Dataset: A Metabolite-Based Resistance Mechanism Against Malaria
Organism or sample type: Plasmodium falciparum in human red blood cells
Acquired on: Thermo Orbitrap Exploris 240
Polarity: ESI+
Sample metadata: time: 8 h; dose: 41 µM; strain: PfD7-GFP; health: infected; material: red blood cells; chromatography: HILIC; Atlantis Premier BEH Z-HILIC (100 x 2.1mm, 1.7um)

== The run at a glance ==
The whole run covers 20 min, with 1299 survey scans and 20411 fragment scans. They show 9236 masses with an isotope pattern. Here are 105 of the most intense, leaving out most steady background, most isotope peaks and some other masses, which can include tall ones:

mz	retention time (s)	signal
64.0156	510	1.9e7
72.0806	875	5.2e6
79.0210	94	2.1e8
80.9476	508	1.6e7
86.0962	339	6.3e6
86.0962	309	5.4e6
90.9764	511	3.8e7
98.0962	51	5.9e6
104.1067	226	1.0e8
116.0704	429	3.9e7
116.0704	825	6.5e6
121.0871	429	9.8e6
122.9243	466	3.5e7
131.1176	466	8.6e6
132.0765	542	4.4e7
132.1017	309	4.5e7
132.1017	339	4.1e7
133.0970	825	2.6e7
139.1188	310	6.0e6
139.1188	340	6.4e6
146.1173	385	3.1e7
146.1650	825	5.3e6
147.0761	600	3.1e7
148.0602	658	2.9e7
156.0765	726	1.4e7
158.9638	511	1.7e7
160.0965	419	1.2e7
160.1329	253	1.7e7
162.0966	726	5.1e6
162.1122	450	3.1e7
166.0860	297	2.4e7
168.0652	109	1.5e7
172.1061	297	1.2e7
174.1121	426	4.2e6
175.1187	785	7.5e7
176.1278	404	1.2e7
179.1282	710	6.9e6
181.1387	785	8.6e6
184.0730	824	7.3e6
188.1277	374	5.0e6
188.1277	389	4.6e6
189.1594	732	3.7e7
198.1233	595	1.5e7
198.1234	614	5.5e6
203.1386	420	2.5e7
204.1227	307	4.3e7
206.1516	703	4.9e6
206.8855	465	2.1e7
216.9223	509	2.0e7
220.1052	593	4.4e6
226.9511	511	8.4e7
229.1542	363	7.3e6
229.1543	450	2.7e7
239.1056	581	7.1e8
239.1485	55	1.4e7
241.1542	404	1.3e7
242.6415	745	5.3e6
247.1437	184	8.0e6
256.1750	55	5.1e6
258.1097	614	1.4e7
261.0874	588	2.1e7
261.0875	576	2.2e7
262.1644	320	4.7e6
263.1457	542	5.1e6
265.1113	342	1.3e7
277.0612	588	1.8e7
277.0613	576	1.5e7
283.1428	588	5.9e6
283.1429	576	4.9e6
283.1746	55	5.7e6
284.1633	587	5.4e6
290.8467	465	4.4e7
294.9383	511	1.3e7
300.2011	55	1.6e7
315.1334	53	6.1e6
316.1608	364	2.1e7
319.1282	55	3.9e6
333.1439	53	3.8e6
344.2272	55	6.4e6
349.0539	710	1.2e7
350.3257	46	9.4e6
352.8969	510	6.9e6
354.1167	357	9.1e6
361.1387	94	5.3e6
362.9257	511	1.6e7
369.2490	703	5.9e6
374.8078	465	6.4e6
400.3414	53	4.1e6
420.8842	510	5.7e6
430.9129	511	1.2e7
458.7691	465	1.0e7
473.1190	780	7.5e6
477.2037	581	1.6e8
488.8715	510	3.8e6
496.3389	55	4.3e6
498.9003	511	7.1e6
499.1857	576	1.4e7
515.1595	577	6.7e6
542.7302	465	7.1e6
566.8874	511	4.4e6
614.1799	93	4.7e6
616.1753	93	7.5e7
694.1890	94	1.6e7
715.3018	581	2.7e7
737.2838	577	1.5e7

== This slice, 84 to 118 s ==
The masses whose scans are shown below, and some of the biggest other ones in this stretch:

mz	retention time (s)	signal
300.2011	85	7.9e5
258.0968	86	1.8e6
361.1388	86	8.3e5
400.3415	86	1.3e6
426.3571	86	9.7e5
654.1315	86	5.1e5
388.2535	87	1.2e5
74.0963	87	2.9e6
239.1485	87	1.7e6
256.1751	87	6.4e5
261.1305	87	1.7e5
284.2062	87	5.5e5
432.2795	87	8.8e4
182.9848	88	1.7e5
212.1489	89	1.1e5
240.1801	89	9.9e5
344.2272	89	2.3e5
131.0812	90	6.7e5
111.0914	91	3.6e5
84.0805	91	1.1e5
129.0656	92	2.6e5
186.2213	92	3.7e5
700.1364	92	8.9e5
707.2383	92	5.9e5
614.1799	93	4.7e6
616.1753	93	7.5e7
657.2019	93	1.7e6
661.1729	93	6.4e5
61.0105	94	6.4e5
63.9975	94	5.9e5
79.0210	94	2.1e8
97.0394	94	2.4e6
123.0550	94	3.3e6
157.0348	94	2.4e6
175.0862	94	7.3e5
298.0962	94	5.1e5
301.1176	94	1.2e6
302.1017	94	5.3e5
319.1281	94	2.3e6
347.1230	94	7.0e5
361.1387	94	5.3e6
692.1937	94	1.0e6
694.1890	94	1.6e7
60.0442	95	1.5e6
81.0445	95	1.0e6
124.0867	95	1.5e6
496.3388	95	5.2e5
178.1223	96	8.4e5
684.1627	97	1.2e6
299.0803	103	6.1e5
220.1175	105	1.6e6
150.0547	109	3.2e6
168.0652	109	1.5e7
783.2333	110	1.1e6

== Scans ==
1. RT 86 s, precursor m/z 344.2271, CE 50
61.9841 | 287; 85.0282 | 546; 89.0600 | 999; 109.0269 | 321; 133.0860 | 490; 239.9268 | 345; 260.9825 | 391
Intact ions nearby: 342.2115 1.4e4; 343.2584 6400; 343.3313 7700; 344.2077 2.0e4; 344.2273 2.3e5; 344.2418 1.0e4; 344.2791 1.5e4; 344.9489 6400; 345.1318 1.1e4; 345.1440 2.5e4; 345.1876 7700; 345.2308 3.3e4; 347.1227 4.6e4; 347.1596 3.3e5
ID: heptaethylene glycol, OCCOCCOCCOCCOCCOCCOCCO; C14H30O8, [M+NH4]+. No standard was run. Likely class: Organooxygen compounds.
Peak assignments: 85.0282 = C4H5O2+ | 89.0600 = C4H9O2+ from *CCOCCO | 133.0860 = C6H13O3+ from *CCOCCOCCO
Candidates for C14H30O8 [M+NH4]+, with the chance of each: heptaethylene glycol, OCCOCCOCCOCCOCCOCCOCCO: 0.90 | something else: 0.10

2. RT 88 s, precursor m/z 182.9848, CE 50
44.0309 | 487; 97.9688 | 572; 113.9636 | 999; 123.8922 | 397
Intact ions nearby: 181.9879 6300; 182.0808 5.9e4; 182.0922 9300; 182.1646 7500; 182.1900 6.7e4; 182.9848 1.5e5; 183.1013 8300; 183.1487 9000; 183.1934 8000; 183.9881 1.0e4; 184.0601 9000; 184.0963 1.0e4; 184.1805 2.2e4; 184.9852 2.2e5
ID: Likely inorganic or metal-containing ion.

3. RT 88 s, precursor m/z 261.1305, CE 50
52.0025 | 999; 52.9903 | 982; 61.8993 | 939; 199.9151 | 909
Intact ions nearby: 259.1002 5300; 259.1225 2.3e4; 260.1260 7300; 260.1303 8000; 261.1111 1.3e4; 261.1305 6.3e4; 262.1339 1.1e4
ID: Ion formula C10H22NaO6+; adduct and structure open. Another ion of the same compound would help confirm this. Much of the strong signal is not assigned to this ion.

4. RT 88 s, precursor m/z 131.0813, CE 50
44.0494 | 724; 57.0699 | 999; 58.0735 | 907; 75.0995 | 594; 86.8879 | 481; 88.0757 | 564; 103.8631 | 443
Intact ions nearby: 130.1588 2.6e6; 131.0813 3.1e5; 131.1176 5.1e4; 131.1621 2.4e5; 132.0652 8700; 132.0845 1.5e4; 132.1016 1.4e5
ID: Likely formula C5H10N2O2 ([M+H]+, ion C5H11N2O2+).

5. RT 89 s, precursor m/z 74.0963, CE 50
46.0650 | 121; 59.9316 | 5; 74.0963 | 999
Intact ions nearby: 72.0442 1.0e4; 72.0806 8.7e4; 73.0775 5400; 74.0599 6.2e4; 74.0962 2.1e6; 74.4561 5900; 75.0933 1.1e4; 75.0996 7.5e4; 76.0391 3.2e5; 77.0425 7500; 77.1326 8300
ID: Ion formula C4H12N+; adduct and structure open. A better scan would help confirm this.
Peak assignments: 46.0650 = C2H8N+ loss of C2H4 | 74.0963 = C4H12N+ precursor

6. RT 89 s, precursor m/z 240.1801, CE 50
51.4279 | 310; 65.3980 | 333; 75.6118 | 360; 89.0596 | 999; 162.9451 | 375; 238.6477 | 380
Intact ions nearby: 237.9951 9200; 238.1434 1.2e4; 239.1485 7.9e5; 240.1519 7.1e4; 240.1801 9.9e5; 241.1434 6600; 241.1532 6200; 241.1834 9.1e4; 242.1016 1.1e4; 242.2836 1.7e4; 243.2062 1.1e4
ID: Ion formula C10H26NO5+; adduct and structure open. A better scan would help confirm this. Much of the strong signal is not assigned to this ion.

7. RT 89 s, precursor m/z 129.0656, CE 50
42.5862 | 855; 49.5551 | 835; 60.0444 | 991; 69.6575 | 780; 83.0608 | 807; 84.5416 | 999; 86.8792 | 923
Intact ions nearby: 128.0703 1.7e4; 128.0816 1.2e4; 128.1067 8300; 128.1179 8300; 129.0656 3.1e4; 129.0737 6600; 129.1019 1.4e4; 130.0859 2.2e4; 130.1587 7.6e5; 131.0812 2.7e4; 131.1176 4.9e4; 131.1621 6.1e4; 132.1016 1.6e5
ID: Likely formula C5H8N2O2 ([M+H]+, ion C5H9N2O2+). Much of the strong signal is not assigned to this ion.

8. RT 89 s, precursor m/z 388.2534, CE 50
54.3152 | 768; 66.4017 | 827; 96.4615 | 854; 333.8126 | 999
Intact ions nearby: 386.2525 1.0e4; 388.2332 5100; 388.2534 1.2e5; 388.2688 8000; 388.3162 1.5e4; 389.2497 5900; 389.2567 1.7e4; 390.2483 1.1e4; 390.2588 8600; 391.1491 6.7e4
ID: Ion formula probably C16H38NO9+. A better scan would help confirm this. Much of the strong signal is not assigned to this ion.

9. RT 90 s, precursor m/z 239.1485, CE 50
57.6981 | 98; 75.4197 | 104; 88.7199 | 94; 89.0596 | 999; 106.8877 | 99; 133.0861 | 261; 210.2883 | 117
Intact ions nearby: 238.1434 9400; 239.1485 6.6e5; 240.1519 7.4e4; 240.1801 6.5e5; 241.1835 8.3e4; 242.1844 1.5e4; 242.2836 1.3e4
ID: Likely formula C10H22O6 ([M+H]+, ion C10H23O6+).
Peak assignments: 89.0596 = C4H9O2+ loss of C6H14O4 | 133.0861 = C6H13O3+ loss of C4H10O3
Candidates for C10H22O6 [M+H]+, with the chance of each: pentaethylene glycol, OCCOCCOCCOCCOCCO: 0.48 | something else: 0.52

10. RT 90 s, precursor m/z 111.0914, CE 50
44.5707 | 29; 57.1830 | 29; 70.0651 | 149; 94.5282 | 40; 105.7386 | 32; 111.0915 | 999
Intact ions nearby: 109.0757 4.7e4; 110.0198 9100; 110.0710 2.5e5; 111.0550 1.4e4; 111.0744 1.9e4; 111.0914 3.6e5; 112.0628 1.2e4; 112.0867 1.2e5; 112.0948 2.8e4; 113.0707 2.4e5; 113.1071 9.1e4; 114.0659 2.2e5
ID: Ion formula C6H11N2+; adduct and structure open. A better scan would help confirm this.
Peak assignments: 70.0651 = C4H8N+ loss of C2H3N | 111.0915 = C6H11N2+ precursor

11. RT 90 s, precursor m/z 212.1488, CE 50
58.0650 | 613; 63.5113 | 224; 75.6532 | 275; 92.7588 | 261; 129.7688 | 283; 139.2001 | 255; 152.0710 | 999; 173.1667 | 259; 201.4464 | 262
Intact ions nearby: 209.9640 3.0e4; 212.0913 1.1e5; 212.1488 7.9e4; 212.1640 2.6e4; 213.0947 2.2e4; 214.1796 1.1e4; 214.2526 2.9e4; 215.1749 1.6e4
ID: Ion formula probably C8H22NO5+. A better scan would help confirm this. Much of the strong signal is not assigned to this ion. The spectrum may be mixed.

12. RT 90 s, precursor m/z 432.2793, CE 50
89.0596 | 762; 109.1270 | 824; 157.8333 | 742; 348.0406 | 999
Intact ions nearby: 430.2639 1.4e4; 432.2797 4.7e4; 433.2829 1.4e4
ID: Ion formula C18H42NO10+; adduct and structure open. A better scan would help confirm this. Much of the strong signal is not assigned to this ion.

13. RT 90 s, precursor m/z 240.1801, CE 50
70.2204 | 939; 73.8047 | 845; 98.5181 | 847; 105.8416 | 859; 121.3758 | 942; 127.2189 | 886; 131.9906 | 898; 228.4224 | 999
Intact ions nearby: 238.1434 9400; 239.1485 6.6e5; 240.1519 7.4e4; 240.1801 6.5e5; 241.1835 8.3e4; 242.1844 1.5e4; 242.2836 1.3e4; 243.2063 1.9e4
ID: Ion formula probably C10H26NO5+. A better scan would help confirm this. Much of the strong signal is not assigned to this ion.

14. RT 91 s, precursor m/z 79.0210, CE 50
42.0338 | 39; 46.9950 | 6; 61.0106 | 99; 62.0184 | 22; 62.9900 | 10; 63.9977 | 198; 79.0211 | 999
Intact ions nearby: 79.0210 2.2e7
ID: [M+H]+ of C2H6OS, probably Dimethyl sulfoxide, C[S+](C)[O-].
Peak assignments: 61.0106 = C2H5S+ loss of H2O | 62.9900 = CH3OS+ loss of CH4 | 79.0211 = C2H7OS+ precursor
Candidates for C2H6OS [M+H]+, with the chance of each: Dimethyl sulfoxide, C[S+](C)[O-]: 0.77 | something else: 0.23

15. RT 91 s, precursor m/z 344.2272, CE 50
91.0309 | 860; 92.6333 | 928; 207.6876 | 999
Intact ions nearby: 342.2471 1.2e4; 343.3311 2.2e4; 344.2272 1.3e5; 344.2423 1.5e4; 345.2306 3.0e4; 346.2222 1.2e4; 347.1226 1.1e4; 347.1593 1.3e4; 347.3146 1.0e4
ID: Ion formula probably C14H34NO8+. A better scan would help confirm this. Much of the strong signal is not assigned to this ion.

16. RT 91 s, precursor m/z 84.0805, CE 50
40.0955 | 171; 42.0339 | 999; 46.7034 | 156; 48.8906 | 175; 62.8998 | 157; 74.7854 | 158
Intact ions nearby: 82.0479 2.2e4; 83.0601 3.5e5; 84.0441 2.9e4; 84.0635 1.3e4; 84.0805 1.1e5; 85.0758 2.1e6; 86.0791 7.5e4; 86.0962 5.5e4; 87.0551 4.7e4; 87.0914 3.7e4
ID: Ion formula C5H10N+; adduct and structure open. A better scan would help confirm this.
Peak assignments: 42.0339 = C2H4N+ loss of C3H6

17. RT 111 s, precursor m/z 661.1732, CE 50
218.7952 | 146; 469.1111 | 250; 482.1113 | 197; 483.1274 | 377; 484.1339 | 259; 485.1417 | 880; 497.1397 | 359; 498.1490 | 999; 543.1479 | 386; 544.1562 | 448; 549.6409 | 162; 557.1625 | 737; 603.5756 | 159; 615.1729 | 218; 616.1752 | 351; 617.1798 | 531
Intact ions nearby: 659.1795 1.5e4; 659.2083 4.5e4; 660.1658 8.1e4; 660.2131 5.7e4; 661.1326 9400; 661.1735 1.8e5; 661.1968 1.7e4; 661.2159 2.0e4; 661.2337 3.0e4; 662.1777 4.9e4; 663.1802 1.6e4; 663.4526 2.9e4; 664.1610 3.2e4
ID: Ion formula probably C29H34NaO16+. A better scan would help confirm this.
Peak assignments: 483.1274 = C25H23O10+ | 484.1339 = C23H25NaO10+• | 485.1417 = C23H26NaO10+ loss of C6H8O6 | 498.1490 = C24H27NaO10+• | 557.1625 = C26H30NaO12+ loss of C3H4O4 | 616.1752 = C28H33NaO14+•

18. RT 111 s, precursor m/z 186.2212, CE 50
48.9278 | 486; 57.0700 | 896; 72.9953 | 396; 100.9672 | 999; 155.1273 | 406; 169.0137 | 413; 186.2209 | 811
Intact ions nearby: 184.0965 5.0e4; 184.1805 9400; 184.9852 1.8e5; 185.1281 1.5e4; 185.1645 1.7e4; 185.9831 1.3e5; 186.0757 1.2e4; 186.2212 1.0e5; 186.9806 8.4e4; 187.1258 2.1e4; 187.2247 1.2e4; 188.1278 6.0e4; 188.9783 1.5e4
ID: Ion formula probably C12H28N+. Much of the strong signal is not assigned to this ion. The spectrum may be mixed.

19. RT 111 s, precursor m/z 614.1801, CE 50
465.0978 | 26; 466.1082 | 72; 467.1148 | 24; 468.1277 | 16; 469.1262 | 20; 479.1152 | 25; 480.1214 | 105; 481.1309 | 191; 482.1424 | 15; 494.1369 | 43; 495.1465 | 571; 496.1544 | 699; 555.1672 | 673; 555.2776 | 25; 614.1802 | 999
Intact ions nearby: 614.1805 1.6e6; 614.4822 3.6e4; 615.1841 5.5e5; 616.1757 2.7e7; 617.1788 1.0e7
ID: [2M+NH4]+ of C11H14N4O4S; a weak lead is 5'-Methylthioinosine, CSCC1OC(n2cnc3c(=O)[nH]cnc32)C(O)C1O or something close to it. Another ion of the same compound would help confirm this.
Peak assignments: 481.1309 = C19H25N6O5S2+ loss of C3H7N3O3 | 495.1465 = C20H27N6O5S2+ loss of C2H5N3O3 | 496.1544 = C18H26N9O4S2+ loss of C4H6O4 | 614.1802 = C22H32N9O8S2+ precursor

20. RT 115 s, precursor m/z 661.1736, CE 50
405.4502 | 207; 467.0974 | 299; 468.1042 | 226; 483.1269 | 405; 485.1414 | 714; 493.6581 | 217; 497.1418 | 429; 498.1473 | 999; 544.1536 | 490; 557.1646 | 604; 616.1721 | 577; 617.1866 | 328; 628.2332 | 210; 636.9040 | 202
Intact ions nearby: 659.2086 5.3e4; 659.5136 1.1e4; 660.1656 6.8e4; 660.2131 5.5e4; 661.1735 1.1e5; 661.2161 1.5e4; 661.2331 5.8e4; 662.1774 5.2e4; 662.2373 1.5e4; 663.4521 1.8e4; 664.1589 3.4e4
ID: Ion formula probably C29H34NaO16+. A better scan would help confirm this.

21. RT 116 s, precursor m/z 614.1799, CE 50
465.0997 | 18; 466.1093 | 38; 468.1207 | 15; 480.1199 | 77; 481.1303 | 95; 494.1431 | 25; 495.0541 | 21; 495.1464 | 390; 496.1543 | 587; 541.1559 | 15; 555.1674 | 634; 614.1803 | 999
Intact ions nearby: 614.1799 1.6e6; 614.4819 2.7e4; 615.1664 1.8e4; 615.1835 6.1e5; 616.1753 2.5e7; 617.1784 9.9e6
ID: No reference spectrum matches. Formula: undetermined.

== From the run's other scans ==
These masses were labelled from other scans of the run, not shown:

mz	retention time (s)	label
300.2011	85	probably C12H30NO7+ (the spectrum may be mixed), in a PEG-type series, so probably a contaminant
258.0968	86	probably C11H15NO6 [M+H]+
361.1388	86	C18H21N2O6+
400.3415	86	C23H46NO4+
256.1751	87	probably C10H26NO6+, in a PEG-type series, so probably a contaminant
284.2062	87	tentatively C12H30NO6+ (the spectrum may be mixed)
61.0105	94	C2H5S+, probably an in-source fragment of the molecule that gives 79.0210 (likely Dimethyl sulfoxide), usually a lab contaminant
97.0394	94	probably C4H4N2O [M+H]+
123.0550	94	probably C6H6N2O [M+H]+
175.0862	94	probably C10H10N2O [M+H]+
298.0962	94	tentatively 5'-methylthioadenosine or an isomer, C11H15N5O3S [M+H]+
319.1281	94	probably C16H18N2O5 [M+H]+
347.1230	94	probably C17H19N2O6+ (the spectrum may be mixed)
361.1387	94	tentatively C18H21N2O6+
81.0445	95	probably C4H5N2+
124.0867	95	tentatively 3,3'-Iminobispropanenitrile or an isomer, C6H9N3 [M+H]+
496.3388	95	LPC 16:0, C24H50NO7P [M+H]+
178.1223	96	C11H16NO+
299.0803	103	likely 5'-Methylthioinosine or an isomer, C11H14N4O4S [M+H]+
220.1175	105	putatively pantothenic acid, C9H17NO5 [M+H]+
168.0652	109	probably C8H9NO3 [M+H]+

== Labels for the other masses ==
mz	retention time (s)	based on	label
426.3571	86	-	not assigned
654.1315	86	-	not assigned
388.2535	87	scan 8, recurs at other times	tentatively C16H38NO9+ (the spectrum may be mixed) (perhaps background, or a peak's tail)
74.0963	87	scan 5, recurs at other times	probably C4H12N+ (perhaps background, or a peak's tail)
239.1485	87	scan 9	probably C10H22O6 [M+H]+
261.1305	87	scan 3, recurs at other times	probably C10H22NaO6+ (the spectrum may be mixed) (perhaps background, or a peak's tail)
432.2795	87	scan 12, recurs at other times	probably C18H42NO10+ (the spectrum may be mixed) (perhaps background, or a peak's tail)
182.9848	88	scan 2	probably an inorganic or metal-containing ion
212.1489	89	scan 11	tentatively C8H22NO5+ (the spectrum may be mixed)
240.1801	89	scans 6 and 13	probably C10H26NO5+ (the spectrum may be mixed)
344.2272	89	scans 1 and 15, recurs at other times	heptaethylene glycol, C14H30O8 [M+NH4]+, usually a lab contaminant (perhaps background, or a peak's tail)
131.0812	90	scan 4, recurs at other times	probably C5H10N2O2 [M+H]+ (perhaps background, or a peak's tail)
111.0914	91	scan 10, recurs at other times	probably C6H11N2+ (perhaps background, or a peak's tail)
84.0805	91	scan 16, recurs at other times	probably C5H10N+ (perhaps background, or a peak's tail)
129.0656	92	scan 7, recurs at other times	probably C5H8N2O2 [M+H]+ (the spectrum may be mixed) (perhaps background, or a peak's tail)
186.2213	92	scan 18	tentatively C12H28N+ (the spectrum may be mixed)
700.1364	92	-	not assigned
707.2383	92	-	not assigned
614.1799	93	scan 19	tentatively 5'-Methylthioinosine or an isomer, C11H14N4O4S [2M+NH4]+
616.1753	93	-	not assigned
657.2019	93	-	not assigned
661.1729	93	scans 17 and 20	tentatively C29H34NaO16+
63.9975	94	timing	probably an in-source fragment of the molecule that gives 79.0210 (likely Dimethyl sulfoxide), usually a lab contaminant
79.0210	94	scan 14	likely Dimethyl sulfoxide, C2H6OS [M+H]+, usually a lab contaminant
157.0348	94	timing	probably [2M+H]+ of the molecule that gives 79.0210 (likely Dimethyl sulfoxide), usually a lab contaminant
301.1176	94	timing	probably [M+H-H2O]+ of the molecule that gives 319.1281 (C16H18N2O5)
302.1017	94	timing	probably [M+H-NH3]+ of the molecule that gives 319.1281 (C16H18N2O5)
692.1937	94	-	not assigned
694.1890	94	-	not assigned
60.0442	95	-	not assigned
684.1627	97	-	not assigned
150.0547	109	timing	probably [M+H-H2O]+ of the molecule that gives 168.0652 (C8H9NO3)
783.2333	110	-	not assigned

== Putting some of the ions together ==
- At 94 s, 4 masses probably come from one molecule, likely Dimethyl sulfoxide (C2H6OS), usually a lab contaminant: 79.0210 [M+H]+, 157.0348 [2M+H]+, 61.0105 fragment and 63.9975 fragment.
- At 94 s, 3 masses probably come from one molecule, C16H18N2O5: 319.1281 [M+H]+, 301.1176 [M+H-H2O]+ and 302.1017 [M+H-NH3]+.
- At 109 s, 2 masses probably come from one molecule, C8H9NO3: 168.0652 [M+H]+ and 150.0547 [M+H-H2O]+.